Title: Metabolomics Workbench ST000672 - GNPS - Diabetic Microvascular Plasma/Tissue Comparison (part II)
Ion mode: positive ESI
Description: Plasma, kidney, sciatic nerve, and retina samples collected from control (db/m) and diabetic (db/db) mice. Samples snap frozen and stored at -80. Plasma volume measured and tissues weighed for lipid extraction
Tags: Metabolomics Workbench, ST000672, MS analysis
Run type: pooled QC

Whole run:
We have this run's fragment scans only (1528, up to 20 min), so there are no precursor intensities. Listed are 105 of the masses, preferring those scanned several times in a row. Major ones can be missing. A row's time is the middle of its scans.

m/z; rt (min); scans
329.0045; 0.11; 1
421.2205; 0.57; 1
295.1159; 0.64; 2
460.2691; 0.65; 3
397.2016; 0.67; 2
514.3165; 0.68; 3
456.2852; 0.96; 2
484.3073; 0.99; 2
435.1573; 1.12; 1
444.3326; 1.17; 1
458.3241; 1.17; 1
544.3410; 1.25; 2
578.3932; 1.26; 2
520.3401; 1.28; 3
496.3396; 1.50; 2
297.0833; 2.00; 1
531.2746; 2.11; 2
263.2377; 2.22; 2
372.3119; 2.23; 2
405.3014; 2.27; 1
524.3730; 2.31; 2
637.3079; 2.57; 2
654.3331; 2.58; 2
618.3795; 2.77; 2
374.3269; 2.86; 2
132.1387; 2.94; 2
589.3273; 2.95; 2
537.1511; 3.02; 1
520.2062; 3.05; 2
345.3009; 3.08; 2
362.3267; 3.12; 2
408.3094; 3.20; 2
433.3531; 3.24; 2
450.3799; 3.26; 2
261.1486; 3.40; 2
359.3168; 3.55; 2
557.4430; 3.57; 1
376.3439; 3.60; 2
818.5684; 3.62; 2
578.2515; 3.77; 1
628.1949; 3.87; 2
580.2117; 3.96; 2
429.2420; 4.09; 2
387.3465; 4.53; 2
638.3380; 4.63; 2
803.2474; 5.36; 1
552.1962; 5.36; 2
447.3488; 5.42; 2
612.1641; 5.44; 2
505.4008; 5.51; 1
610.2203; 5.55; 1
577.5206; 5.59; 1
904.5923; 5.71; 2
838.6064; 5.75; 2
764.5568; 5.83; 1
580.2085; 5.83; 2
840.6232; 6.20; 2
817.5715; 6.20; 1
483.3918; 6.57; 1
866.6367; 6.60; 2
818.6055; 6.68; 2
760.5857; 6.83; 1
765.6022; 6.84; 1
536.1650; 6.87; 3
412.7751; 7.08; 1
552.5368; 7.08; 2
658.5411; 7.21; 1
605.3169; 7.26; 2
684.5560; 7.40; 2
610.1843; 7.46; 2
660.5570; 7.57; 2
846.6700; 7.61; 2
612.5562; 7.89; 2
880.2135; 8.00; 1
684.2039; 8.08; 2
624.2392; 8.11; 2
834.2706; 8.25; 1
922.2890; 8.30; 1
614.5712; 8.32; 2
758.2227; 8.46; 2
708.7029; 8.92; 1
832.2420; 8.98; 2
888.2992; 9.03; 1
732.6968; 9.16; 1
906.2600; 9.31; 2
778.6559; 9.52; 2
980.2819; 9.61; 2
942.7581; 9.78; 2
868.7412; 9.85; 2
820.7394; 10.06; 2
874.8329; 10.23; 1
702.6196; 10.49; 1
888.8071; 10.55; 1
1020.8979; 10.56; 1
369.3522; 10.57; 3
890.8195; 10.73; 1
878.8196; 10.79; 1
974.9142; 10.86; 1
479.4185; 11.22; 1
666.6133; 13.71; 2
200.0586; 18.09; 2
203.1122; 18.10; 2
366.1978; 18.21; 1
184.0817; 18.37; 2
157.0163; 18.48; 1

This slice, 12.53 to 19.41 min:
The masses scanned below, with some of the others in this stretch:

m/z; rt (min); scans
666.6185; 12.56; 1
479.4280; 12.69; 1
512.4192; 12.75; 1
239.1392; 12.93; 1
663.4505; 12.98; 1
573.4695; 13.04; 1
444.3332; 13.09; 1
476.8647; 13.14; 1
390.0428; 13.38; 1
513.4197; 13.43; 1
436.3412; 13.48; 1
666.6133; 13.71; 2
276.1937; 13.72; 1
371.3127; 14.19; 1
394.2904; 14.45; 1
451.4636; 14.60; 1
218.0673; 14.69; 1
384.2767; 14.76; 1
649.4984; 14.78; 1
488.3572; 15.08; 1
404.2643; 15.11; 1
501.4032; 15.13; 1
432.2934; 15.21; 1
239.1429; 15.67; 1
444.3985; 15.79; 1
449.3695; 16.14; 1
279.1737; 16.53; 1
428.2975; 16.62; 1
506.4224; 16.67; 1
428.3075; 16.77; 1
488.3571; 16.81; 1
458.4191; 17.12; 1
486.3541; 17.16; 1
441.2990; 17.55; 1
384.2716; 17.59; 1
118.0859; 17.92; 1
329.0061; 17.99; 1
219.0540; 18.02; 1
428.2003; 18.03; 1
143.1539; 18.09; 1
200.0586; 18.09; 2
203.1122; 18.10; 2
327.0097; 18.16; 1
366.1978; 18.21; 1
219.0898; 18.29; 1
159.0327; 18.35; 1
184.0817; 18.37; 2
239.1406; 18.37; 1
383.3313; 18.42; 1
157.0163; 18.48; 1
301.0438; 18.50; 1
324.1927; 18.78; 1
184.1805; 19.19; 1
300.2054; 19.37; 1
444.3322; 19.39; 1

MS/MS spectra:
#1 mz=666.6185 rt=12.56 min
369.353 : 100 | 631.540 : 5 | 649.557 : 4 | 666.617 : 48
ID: CE 18:2, C45H76O2, [M+NH4]+; cholesteryl ester by its class-specific fragments.
Assigned peaks: m/z 666.617 C45H80NO2+ precursor; m/z 369.353 C27H45+

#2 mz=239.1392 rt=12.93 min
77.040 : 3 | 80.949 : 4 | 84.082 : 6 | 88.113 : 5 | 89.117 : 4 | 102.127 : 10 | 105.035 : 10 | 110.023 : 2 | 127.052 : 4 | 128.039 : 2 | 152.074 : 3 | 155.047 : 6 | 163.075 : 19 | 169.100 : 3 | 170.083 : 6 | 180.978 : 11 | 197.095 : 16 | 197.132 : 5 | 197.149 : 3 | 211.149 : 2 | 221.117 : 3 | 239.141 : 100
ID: Tentative composition C12H19N2O3+. This spectrum alone may not be enough to confirm it.

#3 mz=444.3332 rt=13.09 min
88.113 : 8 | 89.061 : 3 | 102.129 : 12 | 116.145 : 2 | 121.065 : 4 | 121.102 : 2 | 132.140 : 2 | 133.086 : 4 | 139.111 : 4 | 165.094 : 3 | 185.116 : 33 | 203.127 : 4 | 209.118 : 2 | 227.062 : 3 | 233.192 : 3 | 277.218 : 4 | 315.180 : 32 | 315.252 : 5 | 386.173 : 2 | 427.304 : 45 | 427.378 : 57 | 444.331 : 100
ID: Tentative composition C24H46NO6+. This spectrum alone may not be enough to confirm it.

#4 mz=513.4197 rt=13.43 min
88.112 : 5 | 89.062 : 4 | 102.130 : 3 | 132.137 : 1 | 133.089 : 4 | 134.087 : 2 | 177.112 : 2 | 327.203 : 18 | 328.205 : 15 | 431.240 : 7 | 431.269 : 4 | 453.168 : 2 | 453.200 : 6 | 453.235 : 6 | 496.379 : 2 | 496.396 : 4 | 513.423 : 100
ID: Mass differences fit NH3 to 496.396. By mass alone: 88.112 C5H14N+.

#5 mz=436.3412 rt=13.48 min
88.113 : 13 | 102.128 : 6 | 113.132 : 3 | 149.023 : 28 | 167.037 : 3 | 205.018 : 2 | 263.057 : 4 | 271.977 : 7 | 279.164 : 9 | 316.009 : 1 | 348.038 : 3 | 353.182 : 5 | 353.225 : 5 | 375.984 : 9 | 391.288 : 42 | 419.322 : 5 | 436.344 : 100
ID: The ion is C26H46NO4+. Likely class: Benzene and substituted derivatives. This scan alone may not settle the call.
Assigned peaks: m/z 436.344 C26H46NO4+ precursor; m/z 391.288 C24H39O4+ (C2H7N lost); m/z 149.023 C8H5O3+; m/z 113.132 C8H17+

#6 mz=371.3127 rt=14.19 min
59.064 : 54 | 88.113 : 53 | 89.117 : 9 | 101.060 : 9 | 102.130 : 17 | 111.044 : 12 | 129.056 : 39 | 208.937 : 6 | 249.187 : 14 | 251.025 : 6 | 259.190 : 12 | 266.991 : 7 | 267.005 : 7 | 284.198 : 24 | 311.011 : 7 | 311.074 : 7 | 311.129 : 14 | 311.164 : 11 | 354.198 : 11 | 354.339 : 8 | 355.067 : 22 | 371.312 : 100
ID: By mass alone: 129.056 C6H9O3+, 88.113 C5H14N+.

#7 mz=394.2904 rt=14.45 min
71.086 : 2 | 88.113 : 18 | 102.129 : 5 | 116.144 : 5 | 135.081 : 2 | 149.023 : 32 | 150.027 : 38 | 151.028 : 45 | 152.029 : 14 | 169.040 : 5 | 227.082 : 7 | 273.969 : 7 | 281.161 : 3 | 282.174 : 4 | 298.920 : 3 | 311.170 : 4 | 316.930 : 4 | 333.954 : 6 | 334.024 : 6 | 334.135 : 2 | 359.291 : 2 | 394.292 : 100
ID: By mass alone: 116.144 C7H18N+, 102.129 C6H16N+, 88.113 C5H14N+.

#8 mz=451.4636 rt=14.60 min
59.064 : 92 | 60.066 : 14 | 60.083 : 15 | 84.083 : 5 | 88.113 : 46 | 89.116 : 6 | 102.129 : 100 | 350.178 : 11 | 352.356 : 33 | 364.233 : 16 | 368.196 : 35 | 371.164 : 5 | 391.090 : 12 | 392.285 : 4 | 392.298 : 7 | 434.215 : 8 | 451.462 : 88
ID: By mass alone: 102.129 C6H16N+, 88.113 C5H14N+.

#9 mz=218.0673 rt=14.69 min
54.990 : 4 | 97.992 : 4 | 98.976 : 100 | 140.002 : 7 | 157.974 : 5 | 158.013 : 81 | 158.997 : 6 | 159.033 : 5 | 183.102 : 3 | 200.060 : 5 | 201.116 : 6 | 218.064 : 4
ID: Likely calcium adduct ion: CaC5H17NO4Na+.

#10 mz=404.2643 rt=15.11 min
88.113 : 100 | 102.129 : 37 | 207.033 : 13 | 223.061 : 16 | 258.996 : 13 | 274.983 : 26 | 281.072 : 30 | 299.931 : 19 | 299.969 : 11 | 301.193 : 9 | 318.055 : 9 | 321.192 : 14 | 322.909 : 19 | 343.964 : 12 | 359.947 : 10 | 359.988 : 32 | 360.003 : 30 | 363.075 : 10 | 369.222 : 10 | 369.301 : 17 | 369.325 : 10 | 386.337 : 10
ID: By mass alone: 102.129 C6H16N+, 88.113 C5H14N+.

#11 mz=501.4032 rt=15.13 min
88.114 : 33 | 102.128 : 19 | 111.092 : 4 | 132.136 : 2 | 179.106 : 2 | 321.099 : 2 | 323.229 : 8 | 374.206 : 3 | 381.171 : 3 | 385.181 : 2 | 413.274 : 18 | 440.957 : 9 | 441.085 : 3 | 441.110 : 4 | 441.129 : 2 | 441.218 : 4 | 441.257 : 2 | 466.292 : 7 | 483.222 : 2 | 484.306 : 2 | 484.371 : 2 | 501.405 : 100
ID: By mass alone: 111.092 C6H11N2+, 102.128 C6H16N+.

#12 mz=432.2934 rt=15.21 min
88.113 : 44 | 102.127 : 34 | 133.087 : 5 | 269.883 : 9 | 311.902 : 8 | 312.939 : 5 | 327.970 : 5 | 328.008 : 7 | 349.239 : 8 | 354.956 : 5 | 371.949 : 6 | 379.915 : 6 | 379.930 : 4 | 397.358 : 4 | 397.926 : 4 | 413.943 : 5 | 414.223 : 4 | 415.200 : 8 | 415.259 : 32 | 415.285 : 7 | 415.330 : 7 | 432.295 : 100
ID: By mass alone: 102.127 C6H16N+, 88.113 C5H14N+.

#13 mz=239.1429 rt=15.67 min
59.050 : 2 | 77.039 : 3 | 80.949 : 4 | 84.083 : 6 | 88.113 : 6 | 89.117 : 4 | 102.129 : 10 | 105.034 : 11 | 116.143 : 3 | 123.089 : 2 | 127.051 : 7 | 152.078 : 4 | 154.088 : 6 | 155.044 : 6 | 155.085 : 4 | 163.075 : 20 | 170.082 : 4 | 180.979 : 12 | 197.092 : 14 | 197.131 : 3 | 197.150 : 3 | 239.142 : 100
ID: By mass alone: 116.143 C7H18N+, 102.129 C6H16N+, 88.113 C5H14N+, 77.039 C6H5+, 59.050 C3H7O+.

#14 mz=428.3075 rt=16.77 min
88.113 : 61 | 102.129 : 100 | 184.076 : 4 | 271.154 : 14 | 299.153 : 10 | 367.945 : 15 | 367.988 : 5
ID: By mass alone: 102.129 C6H16N+, 88.113 C5H14N+.

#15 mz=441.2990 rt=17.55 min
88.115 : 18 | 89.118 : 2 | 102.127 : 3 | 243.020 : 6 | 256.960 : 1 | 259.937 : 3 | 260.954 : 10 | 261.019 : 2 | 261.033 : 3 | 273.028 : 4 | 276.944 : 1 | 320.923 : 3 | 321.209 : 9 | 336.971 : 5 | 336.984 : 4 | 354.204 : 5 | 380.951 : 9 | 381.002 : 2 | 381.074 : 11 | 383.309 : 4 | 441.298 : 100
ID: Tentative composition C26H42NaO4+. Another ion of the same compound would help confirm this.

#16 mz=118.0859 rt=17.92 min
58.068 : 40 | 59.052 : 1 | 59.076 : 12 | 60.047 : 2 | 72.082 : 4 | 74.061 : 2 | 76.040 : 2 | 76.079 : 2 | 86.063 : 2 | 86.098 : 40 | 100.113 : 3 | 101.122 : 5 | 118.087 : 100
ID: The ion is C5H12NO2+.

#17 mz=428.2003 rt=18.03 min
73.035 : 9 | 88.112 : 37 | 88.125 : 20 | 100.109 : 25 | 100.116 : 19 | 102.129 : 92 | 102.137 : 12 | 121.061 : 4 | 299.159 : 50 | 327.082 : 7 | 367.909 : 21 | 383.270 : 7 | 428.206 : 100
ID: Mass differences fit C5H7NO3 to 299.159. By mass alone: 102.129 C6H16N+, 88.112 C5H14N+. Candidate ion formulas, none certain: C23H30N3O3S+ 0.13.

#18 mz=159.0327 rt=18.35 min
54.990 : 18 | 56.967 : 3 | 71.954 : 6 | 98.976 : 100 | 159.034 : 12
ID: Likely inorganic or metal-containing ion.

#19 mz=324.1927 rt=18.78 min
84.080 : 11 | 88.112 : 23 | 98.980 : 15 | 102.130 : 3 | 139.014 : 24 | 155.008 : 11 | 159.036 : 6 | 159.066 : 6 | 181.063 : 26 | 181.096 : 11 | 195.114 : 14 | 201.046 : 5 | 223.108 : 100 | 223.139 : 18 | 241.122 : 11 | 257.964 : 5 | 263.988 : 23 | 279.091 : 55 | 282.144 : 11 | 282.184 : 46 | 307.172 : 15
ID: Mass differences fit C2H2O to 282.184. By mass alone: 139.014 C5H3N2O3+, 88.112 C5H14N+, 84.080 C5H10N+.

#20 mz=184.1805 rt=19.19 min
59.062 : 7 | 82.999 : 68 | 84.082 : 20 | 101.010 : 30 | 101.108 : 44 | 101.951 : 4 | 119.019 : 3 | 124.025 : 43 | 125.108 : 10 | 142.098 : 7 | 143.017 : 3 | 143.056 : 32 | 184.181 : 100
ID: Tentative composition C10H22N3+. This spectrum alone may not be enough to confirm it.

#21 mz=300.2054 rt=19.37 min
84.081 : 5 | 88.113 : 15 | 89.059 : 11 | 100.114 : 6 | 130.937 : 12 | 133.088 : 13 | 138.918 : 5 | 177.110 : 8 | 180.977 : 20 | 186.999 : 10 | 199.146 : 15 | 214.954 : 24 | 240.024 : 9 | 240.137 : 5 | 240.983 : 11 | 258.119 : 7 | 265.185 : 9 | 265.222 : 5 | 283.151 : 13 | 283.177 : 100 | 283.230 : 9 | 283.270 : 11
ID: By mass alone: 89.059 C4H9O2+, 88.113 C5H14N+, 84.081 C5H10N+.

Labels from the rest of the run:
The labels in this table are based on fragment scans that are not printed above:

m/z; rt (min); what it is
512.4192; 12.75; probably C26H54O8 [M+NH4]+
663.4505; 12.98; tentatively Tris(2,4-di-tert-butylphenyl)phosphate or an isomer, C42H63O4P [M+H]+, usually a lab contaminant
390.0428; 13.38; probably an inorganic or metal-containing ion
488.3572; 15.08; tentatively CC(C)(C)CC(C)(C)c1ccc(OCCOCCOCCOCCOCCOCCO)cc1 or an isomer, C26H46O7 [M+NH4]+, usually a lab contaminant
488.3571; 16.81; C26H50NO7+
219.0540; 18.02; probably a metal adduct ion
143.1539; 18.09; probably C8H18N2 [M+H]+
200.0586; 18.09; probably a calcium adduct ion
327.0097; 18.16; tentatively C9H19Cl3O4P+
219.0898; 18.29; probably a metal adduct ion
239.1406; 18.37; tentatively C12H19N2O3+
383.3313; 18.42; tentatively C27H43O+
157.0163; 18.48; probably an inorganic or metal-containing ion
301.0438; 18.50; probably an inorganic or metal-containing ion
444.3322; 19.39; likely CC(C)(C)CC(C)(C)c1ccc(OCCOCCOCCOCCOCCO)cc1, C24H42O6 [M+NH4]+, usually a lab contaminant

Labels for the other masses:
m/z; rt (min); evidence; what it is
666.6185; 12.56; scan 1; CE 18:2, C45H76O2 [M+NH4]+
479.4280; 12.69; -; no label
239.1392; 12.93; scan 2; tentatively C12H19N2O3+
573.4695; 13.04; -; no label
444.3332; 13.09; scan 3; tentatively C24H46NO6+
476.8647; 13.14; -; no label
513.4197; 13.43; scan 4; no label
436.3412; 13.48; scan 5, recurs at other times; probably C26H46NO4+ (perhaps background, or a peak's tail)
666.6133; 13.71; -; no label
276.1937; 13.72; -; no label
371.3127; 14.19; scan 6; no label
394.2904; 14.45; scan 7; no label
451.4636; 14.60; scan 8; no label
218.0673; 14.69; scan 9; probably a calcium adduct ion
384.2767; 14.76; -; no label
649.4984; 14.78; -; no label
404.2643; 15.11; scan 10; no label
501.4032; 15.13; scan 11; no label
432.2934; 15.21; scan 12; no label
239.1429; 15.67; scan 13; no label
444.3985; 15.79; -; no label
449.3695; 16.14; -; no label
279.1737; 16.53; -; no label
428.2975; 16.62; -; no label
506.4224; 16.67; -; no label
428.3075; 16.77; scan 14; no label
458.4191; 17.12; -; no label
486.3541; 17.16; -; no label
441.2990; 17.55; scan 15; tentatively C26H42NaO4+
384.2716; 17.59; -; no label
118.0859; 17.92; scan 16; probably C5H12NO2+
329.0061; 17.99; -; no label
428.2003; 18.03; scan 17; no label
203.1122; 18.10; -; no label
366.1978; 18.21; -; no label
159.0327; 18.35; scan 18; probably an inorganic or metal-containing ion
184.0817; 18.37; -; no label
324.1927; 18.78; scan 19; no label
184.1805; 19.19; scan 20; tentatively C10H22N3+
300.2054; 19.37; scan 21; no label